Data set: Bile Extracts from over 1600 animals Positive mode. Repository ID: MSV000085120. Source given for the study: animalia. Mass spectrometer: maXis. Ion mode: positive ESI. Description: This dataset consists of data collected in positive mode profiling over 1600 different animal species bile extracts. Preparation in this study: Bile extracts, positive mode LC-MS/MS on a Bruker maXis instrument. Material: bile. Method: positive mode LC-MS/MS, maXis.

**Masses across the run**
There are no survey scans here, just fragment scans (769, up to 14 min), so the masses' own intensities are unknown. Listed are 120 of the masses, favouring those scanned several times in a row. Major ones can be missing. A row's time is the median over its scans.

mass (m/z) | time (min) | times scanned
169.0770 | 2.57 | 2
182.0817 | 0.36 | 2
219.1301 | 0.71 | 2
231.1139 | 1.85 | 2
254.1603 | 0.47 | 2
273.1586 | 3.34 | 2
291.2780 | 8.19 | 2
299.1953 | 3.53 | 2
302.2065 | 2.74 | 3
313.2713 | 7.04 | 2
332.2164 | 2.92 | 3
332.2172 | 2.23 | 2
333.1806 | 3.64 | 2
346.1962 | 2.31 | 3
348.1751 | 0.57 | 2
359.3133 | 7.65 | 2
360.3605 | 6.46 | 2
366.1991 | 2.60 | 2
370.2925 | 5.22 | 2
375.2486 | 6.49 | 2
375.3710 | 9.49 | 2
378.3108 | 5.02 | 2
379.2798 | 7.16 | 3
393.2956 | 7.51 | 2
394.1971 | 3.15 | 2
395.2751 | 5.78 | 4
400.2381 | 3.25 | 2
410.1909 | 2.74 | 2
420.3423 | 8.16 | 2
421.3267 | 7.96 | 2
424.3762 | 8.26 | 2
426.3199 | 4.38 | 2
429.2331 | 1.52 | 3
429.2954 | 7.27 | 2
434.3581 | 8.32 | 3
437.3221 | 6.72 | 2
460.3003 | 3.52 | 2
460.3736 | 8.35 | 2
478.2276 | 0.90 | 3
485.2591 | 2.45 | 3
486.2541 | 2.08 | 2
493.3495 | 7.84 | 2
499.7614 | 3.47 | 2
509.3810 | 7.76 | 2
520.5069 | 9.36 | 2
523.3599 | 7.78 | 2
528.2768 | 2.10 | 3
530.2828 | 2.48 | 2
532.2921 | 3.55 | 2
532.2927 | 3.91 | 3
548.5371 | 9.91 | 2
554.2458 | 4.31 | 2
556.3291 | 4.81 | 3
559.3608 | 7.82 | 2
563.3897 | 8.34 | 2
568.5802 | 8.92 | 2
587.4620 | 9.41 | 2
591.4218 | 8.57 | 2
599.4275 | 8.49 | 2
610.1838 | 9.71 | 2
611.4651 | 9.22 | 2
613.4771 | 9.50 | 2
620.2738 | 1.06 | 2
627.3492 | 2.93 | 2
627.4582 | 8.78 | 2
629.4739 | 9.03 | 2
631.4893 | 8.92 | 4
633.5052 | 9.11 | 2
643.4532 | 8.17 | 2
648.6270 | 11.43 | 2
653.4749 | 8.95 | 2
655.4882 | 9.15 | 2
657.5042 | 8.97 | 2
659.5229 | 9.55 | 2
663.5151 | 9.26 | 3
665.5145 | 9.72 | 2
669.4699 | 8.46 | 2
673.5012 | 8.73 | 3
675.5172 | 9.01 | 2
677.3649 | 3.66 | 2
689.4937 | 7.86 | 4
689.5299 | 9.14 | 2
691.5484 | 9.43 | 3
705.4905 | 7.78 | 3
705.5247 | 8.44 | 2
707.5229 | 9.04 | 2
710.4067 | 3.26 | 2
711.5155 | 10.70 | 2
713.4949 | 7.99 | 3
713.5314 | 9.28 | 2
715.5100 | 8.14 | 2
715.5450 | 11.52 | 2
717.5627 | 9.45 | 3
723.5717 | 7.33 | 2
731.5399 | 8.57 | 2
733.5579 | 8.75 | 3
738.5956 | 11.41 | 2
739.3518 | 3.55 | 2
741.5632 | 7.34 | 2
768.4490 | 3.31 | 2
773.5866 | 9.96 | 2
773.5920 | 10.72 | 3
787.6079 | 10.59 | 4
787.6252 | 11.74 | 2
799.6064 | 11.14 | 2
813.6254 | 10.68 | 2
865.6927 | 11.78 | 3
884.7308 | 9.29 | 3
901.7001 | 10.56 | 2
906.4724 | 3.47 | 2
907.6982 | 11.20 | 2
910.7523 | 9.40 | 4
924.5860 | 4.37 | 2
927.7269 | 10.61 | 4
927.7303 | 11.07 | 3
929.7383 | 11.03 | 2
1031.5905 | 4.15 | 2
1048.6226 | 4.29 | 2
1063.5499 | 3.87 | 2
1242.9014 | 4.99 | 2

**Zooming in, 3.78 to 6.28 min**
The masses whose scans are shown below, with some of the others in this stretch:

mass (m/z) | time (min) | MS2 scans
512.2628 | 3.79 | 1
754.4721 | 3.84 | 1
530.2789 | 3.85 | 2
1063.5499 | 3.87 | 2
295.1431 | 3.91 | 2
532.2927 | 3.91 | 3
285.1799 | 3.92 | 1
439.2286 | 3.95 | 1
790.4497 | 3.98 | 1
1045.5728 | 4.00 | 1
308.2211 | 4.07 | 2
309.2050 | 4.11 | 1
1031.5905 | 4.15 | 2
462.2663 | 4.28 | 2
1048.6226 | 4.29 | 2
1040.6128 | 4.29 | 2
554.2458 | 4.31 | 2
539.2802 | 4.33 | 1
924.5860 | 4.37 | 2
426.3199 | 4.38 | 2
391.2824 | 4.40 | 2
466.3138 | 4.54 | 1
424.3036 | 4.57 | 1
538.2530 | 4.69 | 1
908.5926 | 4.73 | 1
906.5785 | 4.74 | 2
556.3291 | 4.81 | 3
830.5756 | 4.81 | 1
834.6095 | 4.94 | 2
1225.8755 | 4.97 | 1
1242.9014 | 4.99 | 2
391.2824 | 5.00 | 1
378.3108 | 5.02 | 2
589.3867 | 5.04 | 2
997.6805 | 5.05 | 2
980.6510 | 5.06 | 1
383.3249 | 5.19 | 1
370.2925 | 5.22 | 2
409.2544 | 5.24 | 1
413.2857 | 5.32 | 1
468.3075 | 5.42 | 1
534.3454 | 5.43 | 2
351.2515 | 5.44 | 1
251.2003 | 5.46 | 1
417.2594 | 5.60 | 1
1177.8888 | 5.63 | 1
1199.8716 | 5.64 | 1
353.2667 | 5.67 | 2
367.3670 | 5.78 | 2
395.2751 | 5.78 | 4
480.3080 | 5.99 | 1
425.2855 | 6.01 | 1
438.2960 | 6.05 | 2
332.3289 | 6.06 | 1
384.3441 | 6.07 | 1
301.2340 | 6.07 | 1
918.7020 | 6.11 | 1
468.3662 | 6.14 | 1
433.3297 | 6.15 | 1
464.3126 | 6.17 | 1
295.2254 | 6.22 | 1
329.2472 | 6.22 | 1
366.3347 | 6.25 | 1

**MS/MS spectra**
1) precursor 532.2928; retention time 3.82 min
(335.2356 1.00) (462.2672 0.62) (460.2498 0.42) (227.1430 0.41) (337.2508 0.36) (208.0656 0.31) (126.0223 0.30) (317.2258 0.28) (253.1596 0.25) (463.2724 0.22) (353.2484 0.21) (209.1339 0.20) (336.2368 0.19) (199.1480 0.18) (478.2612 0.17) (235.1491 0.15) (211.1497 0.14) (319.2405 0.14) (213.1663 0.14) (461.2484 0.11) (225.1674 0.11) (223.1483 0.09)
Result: C26H46NO8S+; most likely C26H45NO8S as [M+H]+. No structure assigned. Class: Steroids and steroid derivatives.
Peaks:
m/z 478.2612 C26H40NO5S+ (3 H2O lost)
m/z 337.2508 C24H33O+
m/z 335.2356 C24H31O+
m/z 319.2405 C24H31+
m/z 317.2258 C24H29+
m/z 253.1596 C18H21O+
m/z 235.1491 C18H19+
m/z 227.1430 C16H19O+
m/z 225.1674 C14H25S+
m/z 223.1483 C17H19+
m/z 213.1663 C13H25S+
m/z 211.1497 C16H19+
m/z 209.1339 C16H17+
m/z 208.0656 C7H14NO4S+
m/z 199.1480 C15H19+
m/z 126.0223 C2H8NO3S+
Ranked candidates for C26H45NO8S [M+H]+:
CC(CCC(=O)NCCS(=O)(=O)O)C1CCC2(O)C3C(O)CC4CC(O)CC(O)C4(C)C3CCC12C, p=4%
CC(CCC(=O)NCCS(=O)(=O)O)C1CCC2C3C(O)C(O)C4CC(O)CCC4(C)C3CC(O)C12C (in silico), p=3%
CC(CCC(=O)NCCS(=O)(=O)O)C1CCC2C3C(O)CC4CC(O)CC(O)C4(C)C3CC(O)C12C (in silico), p=3%
not listed, p=90%

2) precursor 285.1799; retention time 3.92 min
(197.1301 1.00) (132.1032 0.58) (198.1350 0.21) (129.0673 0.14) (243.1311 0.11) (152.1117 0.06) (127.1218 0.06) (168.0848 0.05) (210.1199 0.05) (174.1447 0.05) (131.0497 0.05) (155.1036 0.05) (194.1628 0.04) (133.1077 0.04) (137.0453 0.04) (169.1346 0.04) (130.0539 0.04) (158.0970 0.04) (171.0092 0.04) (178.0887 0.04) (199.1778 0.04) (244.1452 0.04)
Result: Low-mass fragments fit 132.1032 C6H14NO2+, 127.1218 C7H15N2+. Formula candidates: C14H25N2O4+ 0.39.

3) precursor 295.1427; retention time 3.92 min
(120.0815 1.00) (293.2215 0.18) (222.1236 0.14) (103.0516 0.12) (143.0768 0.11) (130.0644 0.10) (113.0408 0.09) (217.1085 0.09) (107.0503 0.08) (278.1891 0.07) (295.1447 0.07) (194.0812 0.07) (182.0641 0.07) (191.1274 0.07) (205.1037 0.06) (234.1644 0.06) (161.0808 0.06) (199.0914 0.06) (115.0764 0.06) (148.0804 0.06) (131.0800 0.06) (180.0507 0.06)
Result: Tentative composition C18H19N2O2+.
Peaks:
m/z 295.1447 C18H19N2O2+ (precursor)
m/z 130.0644 C9H8N+
m/z 120.0815 C8H10N+
m/z 115.0764 C6H11O2+
m/z 107.0503 C7H7O+
m/z 103.0516 C3H7N2O2+

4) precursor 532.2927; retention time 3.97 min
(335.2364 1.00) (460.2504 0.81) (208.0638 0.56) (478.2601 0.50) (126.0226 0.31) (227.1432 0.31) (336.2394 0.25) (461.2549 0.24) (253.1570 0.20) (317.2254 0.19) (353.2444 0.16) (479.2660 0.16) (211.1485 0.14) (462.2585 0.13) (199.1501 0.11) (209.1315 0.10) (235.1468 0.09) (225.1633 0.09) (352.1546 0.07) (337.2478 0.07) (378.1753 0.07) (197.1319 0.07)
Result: C26H46NO8S+; most likely C26H45NO8S as [M+H]+. No structure assigned. Class: Steroids and steroid derivatives.
Peaks:
m/z 460.2504 C26H38NO4S+
m/z 335.2364 C24H31O+
m/z 317.2254 C24H29+
m/z 253.1570 C18H21O+
m/z 235.1468 C18H19+
m/z 227.1432 C16H19O+
m/z 225.1633 C17H21+
m/z 211.1485 C16H19+
m/z 209.1315 C16H17+
m/z 208.0638 C7H14NO4S+
m/z 197.1319 C15H17+
m/z 126.0226 C2H8NO3S+
Ranked candidates for C26H45NO8S [M+H]+:
CC(CCC(=O)NCCS(=O)(=O)O)C1CCC2(O)C3C(O)CC4CC(O)CC(O)C4(C)C3CCC12C, p=4%
CC(CCC(=O)NCCS(=O)(=O)O)C1CCC2C3C(O)C(O)C4CC(O)CCC4(C)C3CC(O)C12C (in silico), p=3%
CC(CCC(=O)NCCS(=O)(=O)O)C1CCC2C3C(O)CC4CC(O)CC(O)C4(C)C3CC(O)C12C (in silico), p=3%
not listed, p=90%

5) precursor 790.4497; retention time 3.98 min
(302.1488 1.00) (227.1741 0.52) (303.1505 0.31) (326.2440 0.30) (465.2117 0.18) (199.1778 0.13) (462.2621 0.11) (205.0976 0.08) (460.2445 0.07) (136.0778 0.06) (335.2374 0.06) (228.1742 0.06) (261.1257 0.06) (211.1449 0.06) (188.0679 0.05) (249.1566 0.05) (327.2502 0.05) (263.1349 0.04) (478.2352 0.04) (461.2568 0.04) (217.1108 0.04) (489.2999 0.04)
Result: Tentatively CCC(C)C(NC(=O)C(N)CC(C)C)C(=O)NC(C(=O)NC(Cc1ccc(O)cc1)C(=O)N1CCCC1C(=O)NC(Cc1c[nH]c2ccccc12)C(=O)O)C(C)C or a related isomer (C42H59N7O8, [M+H]+).
Peaks:
m/z 335.2374 C24H31O+
m/z 326.2440 C17H32N3O3+
m/z 263.1349 C9H19N4O5+
m/z 249.1566 C9H21N4O4+
m/z 228.1742 C16H22N+
m/z 211.1449 C11H19N2O2+
m/z 205.0976 C11H13N2O2+
Ranked candidates for C42H59N7O8 [M+H]+:
CCC(C)C(NC(=O)C(N)CC(C)C)C(=O)NC(C(=O)NC(Cc1ccc(O)cc1)C(=O)N1CCCC1C(=O)NC(Cc1c[nH]c2ccccc12)C(=O)O)C(C)C, p=31%
not listed, p=69%

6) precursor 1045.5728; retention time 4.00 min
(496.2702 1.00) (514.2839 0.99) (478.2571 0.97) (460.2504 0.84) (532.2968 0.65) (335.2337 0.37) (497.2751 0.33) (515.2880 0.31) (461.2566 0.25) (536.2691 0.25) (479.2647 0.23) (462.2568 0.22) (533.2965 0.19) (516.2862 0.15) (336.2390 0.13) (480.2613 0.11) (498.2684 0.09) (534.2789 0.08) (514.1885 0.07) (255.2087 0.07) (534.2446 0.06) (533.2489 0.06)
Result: Tentative composition C52H89N2O15S2+. This ion alone may not settle the call.
Peaks:
m/z 255.2087 C14H27N2O2+

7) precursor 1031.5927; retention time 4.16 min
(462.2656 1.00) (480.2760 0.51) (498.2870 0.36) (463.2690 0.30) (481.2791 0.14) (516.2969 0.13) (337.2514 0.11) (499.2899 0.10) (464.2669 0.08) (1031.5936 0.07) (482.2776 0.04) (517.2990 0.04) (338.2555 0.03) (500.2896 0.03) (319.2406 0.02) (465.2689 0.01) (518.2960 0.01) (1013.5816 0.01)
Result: Ion formula C52H91N2O14S2+; adduct and structure open. Class: Steroids and steroid derivatives.

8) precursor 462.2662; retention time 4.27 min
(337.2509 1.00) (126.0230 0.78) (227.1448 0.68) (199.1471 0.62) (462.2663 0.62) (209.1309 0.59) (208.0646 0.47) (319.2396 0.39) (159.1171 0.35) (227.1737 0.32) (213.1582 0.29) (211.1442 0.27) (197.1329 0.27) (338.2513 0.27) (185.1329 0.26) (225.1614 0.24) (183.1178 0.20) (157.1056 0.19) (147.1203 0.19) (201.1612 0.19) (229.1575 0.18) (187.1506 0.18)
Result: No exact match. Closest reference: Taurodeoxycholic acid, CC(CCC(=O)NCCS(=O)(=O)O)C1CCC2C3CCC4CC(O)CCC4(C)C3CC(O)C12C ([M+H-2H2O]+ 464.2829), shifted by -2.0157 (-H2). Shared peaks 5, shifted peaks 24. Ion formula C26H40NO4S+. Treat the relationship as a lead only.
Peaks:
m/z 462.2663 C26H40NO4S+ (precursor)
m/z 337.2509 C24H33O+
m/z 319.2396 C24H31+
m/z 229.1575 C16H21O+
m/z 209.1309 C16H17+
m/z 208.0646 C7H14NO4S+
m/z 199.1471 C15H19+
m/z 197.1329 C15H17+
m/z 187.1506 C11H23S+
m/z 185.1329 C14H17+
m/z 183.1178 C14H15+
m/z 159.1171 C12H15+
m/z 147.1203 C8H19S+
m/z 126.0230 C2H8NO3S+

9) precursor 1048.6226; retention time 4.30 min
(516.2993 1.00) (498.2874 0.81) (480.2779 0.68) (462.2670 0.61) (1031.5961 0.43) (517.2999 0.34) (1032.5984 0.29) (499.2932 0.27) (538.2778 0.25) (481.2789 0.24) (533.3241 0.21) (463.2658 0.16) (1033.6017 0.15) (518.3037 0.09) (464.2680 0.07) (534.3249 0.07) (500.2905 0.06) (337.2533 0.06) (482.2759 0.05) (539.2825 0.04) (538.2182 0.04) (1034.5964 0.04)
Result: Ion formula C52H94N3O14S2+; adduct and structure open. This ion alone may not settle the call.
Peaks:
m/z 1034.5964 C51H92N3O14S2+ (CH2 lost)
m/z 1031.5961 C52H91N2O14S2+ (NH3 lost)

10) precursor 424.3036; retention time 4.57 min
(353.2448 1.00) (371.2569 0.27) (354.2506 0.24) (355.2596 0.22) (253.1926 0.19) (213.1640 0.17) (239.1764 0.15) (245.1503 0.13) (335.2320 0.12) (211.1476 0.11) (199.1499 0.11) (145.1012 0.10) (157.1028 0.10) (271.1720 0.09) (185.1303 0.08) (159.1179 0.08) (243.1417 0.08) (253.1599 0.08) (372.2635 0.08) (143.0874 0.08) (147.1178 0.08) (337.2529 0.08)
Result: C24H42NO5+; most likely C24H38O5 as [M+NH4]+. No structure assigned. Class: Steroids and steroid derivatives.
Peaks:
m/z 371.2569 C24H35O3+ (2 H2O + NH3 lost)
m/z 353.2448 C24H33O2+
m/z 213.1640 C16H21+
m/z 211.1476 C16H19+
m/z 199.1499 C15H19+
m/z 159.1179 C12H15+
m/z 157.1028 C12H13+
m/z 147.1178 C11H15+
m/z 145.1012 C11H13+
Ranked candidates for C24H38O5 [M+NH4]+:
3-alpha-7-beta-12-keto, CC(CCC(=O)O)C1CCC2C3C(O)CC4CC(O)CCC4(C)C3CC(=O)C12C, p=22%
7-Ketodeoxycholic acid, CC(CCC(=O)O)C1CCC2C3C(=O)CC4CC(O)CCC4(C)C3CC(O)C12C, p=9%
CC(CCC(=O)O)C1CCC2C3C(=CC(O)C12C)C1(C)CCC(O)CC1CC3O, p=5%
not listed, p=64%

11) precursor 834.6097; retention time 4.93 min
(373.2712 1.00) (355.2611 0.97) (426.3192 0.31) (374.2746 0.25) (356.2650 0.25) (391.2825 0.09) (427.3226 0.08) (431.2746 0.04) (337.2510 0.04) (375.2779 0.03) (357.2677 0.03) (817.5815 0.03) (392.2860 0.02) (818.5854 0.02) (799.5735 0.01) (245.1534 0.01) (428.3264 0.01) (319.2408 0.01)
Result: Ion formula C48H84NO10+; adduct and structure open. Class: Steroids and steroid derivatives.
Peaks:
m/z 431.2746 C33H35+
m/z 391.2825 C24H39O4+
m/z 373.2712 C24H37O3+
m/z 355.2611 C24H35O2+

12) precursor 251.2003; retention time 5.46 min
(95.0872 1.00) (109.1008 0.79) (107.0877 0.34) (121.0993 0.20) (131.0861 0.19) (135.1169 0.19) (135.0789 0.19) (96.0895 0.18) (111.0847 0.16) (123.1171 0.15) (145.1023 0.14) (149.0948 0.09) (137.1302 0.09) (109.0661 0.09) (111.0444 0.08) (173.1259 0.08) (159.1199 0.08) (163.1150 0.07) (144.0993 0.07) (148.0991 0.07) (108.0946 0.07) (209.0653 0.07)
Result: Ion formula C16H27O2+; adduct and structure open.
Peaks:
m/z 135.1169 C10H15+
m/z 131.0861 C10H11+
m/z 123.1171 C9H15+
m/z 111.0444 C6H7O2+
m/z 109.1008 C8H13+
m/z 109.0661 C7H9O+
m/z 95.0872 C7H11+
Ranked candidates for C16H26O2 [M+H]+:
Sclareolide, CC1(C)CCCC2(C)C1CCC1(C)OC(=O)CC12, p=23%
3,7,11-trimethyldodeca-2,6,10-trienyl formate, CC(C)=CCCC(C)=CCCC(C)=CCOC=O, p=7%
COC(=O)C=C(C)CCC1(C)C(C)=CCCC1C, p=4%
not listed, p=66%

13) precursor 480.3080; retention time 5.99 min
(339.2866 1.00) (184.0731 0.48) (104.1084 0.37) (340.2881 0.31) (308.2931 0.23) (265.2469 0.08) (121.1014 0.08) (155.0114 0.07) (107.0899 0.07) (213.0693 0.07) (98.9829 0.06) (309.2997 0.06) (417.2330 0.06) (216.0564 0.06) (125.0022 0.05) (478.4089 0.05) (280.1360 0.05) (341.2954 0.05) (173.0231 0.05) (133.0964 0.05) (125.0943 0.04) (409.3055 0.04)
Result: Ion formula C23H47NO7P+; adduct and structure open.

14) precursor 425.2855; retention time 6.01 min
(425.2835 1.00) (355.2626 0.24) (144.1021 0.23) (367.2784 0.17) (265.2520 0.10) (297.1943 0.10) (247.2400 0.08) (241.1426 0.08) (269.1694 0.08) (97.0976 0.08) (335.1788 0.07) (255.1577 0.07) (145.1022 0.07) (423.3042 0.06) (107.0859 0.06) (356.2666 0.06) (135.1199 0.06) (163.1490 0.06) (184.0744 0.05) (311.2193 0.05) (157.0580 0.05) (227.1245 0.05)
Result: Low-mass fragments fit 163.1490 C12H19+, 145.1022 C11H13+, 107.0859 C8H11+.

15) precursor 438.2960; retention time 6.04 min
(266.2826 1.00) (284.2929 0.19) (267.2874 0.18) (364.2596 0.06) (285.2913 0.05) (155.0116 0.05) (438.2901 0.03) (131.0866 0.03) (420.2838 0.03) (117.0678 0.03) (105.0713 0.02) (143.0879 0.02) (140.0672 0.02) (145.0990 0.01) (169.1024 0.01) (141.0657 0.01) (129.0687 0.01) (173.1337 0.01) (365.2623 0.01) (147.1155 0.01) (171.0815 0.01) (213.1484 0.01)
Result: Level 3: C21H44NO6P | [M+H]+ | LPE O-16:1 or isomer.
Peaks:
m/z 364.2596 C18H39NO4P+ (C3H6O2 lost)
m/z 284.2929 C18H38NO+
m/z 266.2826 C18H36N+

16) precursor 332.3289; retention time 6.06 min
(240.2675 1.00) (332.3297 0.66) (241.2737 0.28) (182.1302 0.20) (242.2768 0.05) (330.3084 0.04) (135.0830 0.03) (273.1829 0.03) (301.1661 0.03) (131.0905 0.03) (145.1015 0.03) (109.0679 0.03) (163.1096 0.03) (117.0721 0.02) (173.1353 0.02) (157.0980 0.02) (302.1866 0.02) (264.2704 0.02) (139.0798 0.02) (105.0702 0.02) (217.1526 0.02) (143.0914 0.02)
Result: Tentatively Benzyl-dimethyl-tetradecylammonium, CCCCCCCCCCCCCC[N+](C)(C)Cc1ccccc1 or a related isomer (C23H42N, [M]+). Class: Benzene and substituted derivatives. A better scan would help confirm this.
Peaks:
m/z 332.3297 C23H42N+ (precursor)
m/z 240.2675 C16H34N+ (C7H8 lost)

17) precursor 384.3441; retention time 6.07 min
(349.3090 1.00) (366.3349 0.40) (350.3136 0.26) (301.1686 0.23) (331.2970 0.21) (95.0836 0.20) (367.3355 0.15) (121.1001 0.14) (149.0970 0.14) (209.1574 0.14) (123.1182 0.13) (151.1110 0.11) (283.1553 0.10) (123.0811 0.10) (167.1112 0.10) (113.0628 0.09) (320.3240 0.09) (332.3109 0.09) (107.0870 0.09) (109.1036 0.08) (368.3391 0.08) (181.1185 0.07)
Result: Tentative composition C23H46NO3+. A better scan would help confirm this.
Peaks:
m/z 366.3349 C23H44NO2+ (H2O lost)
m/z 349.3090 C23H41O2+ (H2O + NH3 lost)
m/z 331.2970 C23H39O+ (2 H2O + NH3 lost)
m/z 151.1110 C10H15O+
m/z 149.0970 C10H13O+
m/z 123.1182 C9H15+
m/z 123.0811 C8H11O+
m/z 121.1001 C9H13+
m/z 107.0870 C8H11+

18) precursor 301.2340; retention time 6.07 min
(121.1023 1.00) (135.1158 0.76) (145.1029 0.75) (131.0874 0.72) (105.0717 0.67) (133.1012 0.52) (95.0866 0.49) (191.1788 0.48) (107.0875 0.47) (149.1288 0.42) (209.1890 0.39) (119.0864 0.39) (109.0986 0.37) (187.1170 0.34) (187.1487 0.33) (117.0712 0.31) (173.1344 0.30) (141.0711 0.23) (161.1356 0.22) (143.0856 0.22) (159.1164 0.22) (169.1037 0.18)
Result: Low-mass fragments fit 95.0866 C7H11+. Formula candidates: C17H33O4+ 0.14.

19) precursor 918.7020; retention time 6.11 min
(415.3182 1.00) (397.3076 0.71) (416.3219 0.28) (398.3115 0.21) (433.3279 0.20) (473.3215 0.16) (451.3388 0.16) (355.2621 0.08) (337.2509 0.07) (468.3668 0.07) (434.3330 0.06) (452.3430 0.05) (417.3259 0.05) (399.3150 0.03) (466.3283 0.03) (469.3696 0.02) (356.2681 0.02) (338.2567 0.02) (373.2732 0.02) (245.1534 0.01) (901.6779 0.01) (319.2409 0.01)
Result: C54H96NO10+; most likely C27H46O5 as [2M+NH4]+. No structure assigned. Class: Steroids and steroid derivatives. This ion alone may not settle the call.
Peaks:
m/z 473.3215 C36H41+
m/z 433.3279 C27H45O4+
m/z 415.3182 C27H43O3+
m/z 397.3076 C27H41O2+
m/z 355.2621 C24H35O2+
m/z 337.2509 C24H33O+

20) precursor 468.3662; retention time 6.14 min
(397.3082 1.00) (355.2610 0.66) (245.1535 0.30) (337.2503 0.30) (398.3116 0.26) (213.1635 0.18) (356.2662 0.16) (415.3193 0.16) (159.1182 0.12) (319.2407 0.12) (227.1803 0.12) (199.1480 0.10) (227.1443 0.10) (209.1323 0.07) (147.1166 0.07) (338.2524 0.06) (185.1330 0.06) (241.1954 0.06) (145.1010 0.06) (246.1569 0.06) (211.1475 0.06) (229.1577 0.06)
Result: Comes out with scan 19, and together they fit one molecule, C27H46O5, as [2M+NH4]+ there and [M+NH4]+ here. That would make the ion C27H50NO5+.
Peaks:
m/z 415.3193 C27H43O3+ (2 H2O + NH3 lost)
m/z 397.3082 C27H41O2+
m/z 355.2610 C24H35O2+
m/z 337.2503 C24H33O+
m/z 245.1535 C16H21O2+
m/z 241.1954 C18H25+
m/z 229.1577 C16H21O+
m/z 227.1803 C17H23+
m/z 227.1443 C16H19O+
m/z 213.1635 C16H21+
m/z 211.1475 C16H19+
m/z 209.1323 C16H17+
m/z 199.1480 C15H19+
m/z 185.1330 C14H17+
m/z 159.1182 C12H15+
m/z 147.1166 C11H15+
m/z 145.1010 C11H13+
Ranked candidates for C27H46O5 [M+NH4]+:
CC(C)OC(=O)CCC(C)C1CCC2C3C(O)CC4CC(O)CCC4(C)C3CC(O)C12C, p=45%
CCCOC(=O)CCC(C)C1CCC2C3C(O)CC4CC(O)CCC4(C)C3CC(O)C12C, p=6%
CC(C)OC1CCC2(C)C(C1)CC(O)C1C2CC(O)C2(C)C(C(C)CCC(=O)O)CCC12, p=5%
not listed, p=44%

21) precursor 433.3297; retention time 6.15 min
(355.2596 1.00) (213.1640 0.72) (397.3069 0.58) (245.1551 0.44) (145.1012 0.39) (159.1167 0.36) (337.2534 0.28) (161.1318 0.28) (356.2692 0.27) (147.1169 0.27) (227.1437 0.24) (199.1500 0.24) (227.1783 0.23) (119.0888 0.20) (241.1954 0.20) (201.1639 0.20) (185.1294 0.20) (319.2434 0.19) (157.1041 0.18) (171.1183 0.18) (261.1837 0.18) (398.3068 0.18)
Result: Appears at about the same time as scan 19, and together they fit one molecule, C27H46O5, as [2M+NH4]+ there and [M+H-H2O]+ here. That would make the ion C27H45O4+.
Peaks:
m/z 337.2534 C24H33O+
m/z 319.2434 C24H31+
m/z 261.1837 C17H25O2+
m/z 245.1551 C16H21O2+
m/z 241.1954 C18H25+
m/z 227.1783 C17H23+
m/z 227.1437 C16H19O+
m/z 213.1640 C16H21+
m/z 201.1639 C15H21+
m/z 199.1500 C15H19+
m/z 171.1183 C13H15+
m/z 161.1318 C12H17+
m/z 159.1167 C12H15+
m/z 147.1169 C11H15+
m/z 145.1012 C11H13+
Ranked candidates for C27H46O5 [M+H-H2O]+:
CC(C)OC(=O)CCC(C)C1CCC2C3C(O)CC4CC(O)CCC4(C)C3CC(O)C12C, p=39%
CCCOC(=O)CCC(C)C1CCC2C3C(O)CC4CC(O)CCC4(C)C3CC(O)C12C, p=12%
CC(C)OC1CC2CC(O)CCC2(C)C2CC(O)C3(C)C(C(C)CCC(=O)O)CCC3C12, p=4%
CC(C)OC1CCC2(C)C(C1)CC(O)C1C2CC(O)C2(C)C(C(C)CCC(=O)O)CCC12, p=4%
not listed, p=41%

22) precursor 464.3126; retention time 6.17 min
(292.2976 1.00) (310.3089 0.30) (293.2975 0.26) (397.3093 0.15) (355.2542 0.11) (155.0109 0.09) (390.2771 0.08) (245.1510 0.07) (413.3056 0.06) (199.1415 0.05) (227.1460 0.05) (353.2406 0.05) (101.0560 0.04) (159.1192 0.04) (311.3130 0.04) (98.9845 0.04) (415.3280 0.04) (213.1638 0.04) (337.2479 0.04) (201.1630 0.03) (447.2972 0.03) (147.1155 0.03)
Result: C23H47NO6P+; most likely C23H46NO6P as [M+H]+. No structure assigned.

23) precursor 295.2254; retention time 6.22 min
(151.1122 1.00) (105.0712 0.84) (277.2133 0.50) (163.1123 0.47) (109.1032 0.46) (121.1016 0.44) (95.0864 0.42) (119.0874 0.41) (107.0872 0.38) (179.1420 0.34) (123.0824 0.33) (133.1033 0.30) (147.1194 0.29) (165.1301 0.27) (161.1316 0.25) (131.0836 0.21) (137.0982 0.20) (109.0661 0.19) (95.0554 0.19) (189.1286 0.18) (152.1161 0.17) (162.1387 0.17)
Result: Ion formula C18H31O3+; adduct and structure open.

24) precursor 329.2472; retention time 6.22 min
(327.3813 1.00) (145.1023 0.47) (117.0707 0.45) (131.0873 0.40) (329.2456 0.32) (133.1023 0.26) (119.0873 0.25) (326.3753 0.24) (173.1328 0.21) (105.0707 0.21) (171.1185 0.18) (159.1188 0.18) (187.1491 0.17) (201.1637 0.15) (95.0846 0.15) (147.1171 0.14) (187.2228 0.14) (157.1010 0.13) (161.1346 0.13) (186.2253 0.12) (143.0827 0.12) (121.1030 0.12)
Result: Ion formula C22H33O2+; adduct and structure open.

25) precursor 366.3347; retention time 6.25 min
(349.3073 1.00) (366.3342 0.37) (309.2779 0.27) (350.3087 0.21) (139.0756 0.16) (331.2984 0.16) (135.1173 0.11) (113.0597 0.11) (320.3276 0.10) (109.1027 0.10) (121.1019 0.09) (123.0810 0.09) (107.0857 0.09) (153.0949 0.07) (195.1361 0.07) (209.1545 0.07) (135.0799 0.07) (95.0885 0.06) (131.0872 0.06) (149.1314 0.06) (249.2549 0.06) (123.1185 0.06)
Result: Losses from the precursor: H2O + NH3 to 331.2984. Low-mass fragments fit 135.1173 C10H15+, 123.1185 C9H15+, 121.1019 C9H13+, 109.1027 C8H13+, 107.0857 C8H11+.

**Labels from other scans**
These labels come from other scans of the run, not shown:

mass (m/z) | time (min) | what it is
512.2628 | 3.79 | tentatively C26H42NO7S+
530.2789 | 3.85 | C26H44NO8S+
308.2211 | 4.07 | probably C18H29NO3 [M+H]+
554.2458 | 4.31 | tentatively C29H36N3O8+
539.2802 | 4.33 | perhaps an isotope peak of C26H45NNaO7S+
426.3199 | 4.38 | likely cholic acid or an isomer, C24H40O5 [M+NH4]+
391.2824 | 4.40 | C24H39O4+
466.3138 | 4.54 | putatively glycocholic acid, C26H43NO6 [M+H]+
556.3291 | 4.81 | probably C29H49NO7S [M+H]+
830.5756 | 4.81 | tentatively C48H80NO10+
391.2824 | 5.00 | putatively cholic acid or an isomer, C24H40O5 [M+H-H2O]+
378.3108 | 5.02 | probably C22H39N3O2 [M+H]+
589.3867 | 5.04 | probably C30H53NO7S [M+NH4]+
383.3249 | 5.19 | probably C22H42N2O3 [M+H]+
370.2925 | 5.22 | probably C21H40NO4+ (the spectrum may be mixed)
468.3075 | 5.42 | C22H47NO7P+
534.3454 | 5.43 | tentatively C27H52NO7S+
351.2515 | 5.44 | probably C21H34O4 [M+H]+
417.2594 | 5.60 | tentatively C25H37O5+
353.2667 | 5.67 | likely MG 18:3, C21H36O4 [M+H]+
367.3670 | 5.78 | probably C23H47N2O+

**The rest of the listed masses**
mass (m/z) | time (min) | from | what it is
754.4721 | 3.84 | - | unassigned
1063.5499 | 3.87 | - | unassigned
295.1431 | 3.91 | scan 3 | tentatively C18H19N2O2+
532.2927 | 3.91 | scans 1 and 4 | probably C26H45NO8S [M+H]+
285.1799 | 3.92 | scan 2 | unassigned
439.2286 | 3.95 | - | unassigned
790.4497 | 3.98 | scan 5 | tentatively CCC(C)C(NC(=O)C(N)CC(C)C)C(=O)NC(C(=O)NC(Cc1ccc(O)cc1)C(=O)N1CCCC1C(=O)NC(Cc1c[nH]c2ccccc12)C(=O)O)C(C)C or an isomer, C42H59N7O8 [M+H]+
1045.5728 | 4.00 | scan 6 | tentatively C52H89N2O15S2+
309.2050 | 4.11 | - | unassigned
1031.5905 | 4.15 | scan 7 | C52H91N2O14S2+
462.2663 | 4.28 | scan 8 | C26H40NO4S+
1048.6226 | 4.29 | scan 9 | probably C52H94N3O14S2+
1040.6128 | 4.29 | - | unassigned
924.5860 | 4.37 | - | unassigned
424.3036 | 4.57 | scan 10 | probably C24H38O5 [M+NH4]+
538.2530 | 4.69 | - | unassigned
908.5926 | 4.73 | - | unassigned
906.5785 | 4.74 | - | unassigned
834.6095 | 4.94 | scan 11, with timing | probably [2M+NH4]+ of the molecule that gives 391.2824 (putatively cholic acid or an isomer)
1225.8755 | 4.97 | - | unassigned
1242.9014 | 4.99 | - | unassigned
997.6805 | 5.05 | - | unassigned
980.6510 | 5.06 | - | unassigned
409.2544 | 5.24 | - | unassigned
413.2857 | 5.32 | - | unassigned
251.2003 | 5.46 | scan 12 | C16H27O2+
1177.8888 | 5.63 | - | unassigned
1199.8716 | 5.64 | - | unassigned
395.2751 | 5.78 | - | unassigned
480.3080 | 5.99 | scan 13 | probably C23H47NO7P+
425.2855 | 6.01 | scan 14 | unassigned
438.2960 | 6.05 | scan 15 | tentatively LPE O-16:1 or an isomer, C21H44NO6P [M+H]+
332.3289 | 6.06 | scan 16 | tentatively Benzyl-dimethyl-tetradecylammonium or an isomer, C23H42N [M]+, usually a lab contaminant
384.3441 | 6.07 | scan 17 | tentatively C23H46NO3+
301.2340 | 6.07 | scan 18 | unassigned
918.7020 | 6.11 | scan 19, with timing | probably [2M+NH4]+ of the molecule that gives 468.3662 (C27H46O5)
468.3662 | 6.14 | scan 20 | probably C27H46O5 [M+NH4]+
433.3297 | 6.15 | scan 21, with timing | probably [M+H-H2O]+ of the molecule that gives 468.3662 (C27H46O5)
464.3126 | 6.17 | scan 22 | probably C23H46NO6P [M+H]+
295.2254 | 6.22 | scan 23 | probably C18H31O3+
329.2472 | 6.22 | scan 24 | probably C22H33O2+
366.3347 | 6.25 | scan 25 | unassigned

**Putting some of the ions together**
- At 5.00 min, 2 masses probably come from one molecule, putatively cholic acid or an isomer (C24H40O5): 391.2824 [M+H-H2O]+ and 834.6095 [2M+NH4]+.
- At 6.14 min, 3 masses probably come from one molecule, C27H46O5: 468.3662 [M+NH4]+, 433.3297 [M+H-H2O]+ and 918.7020 [2M+NH4]+.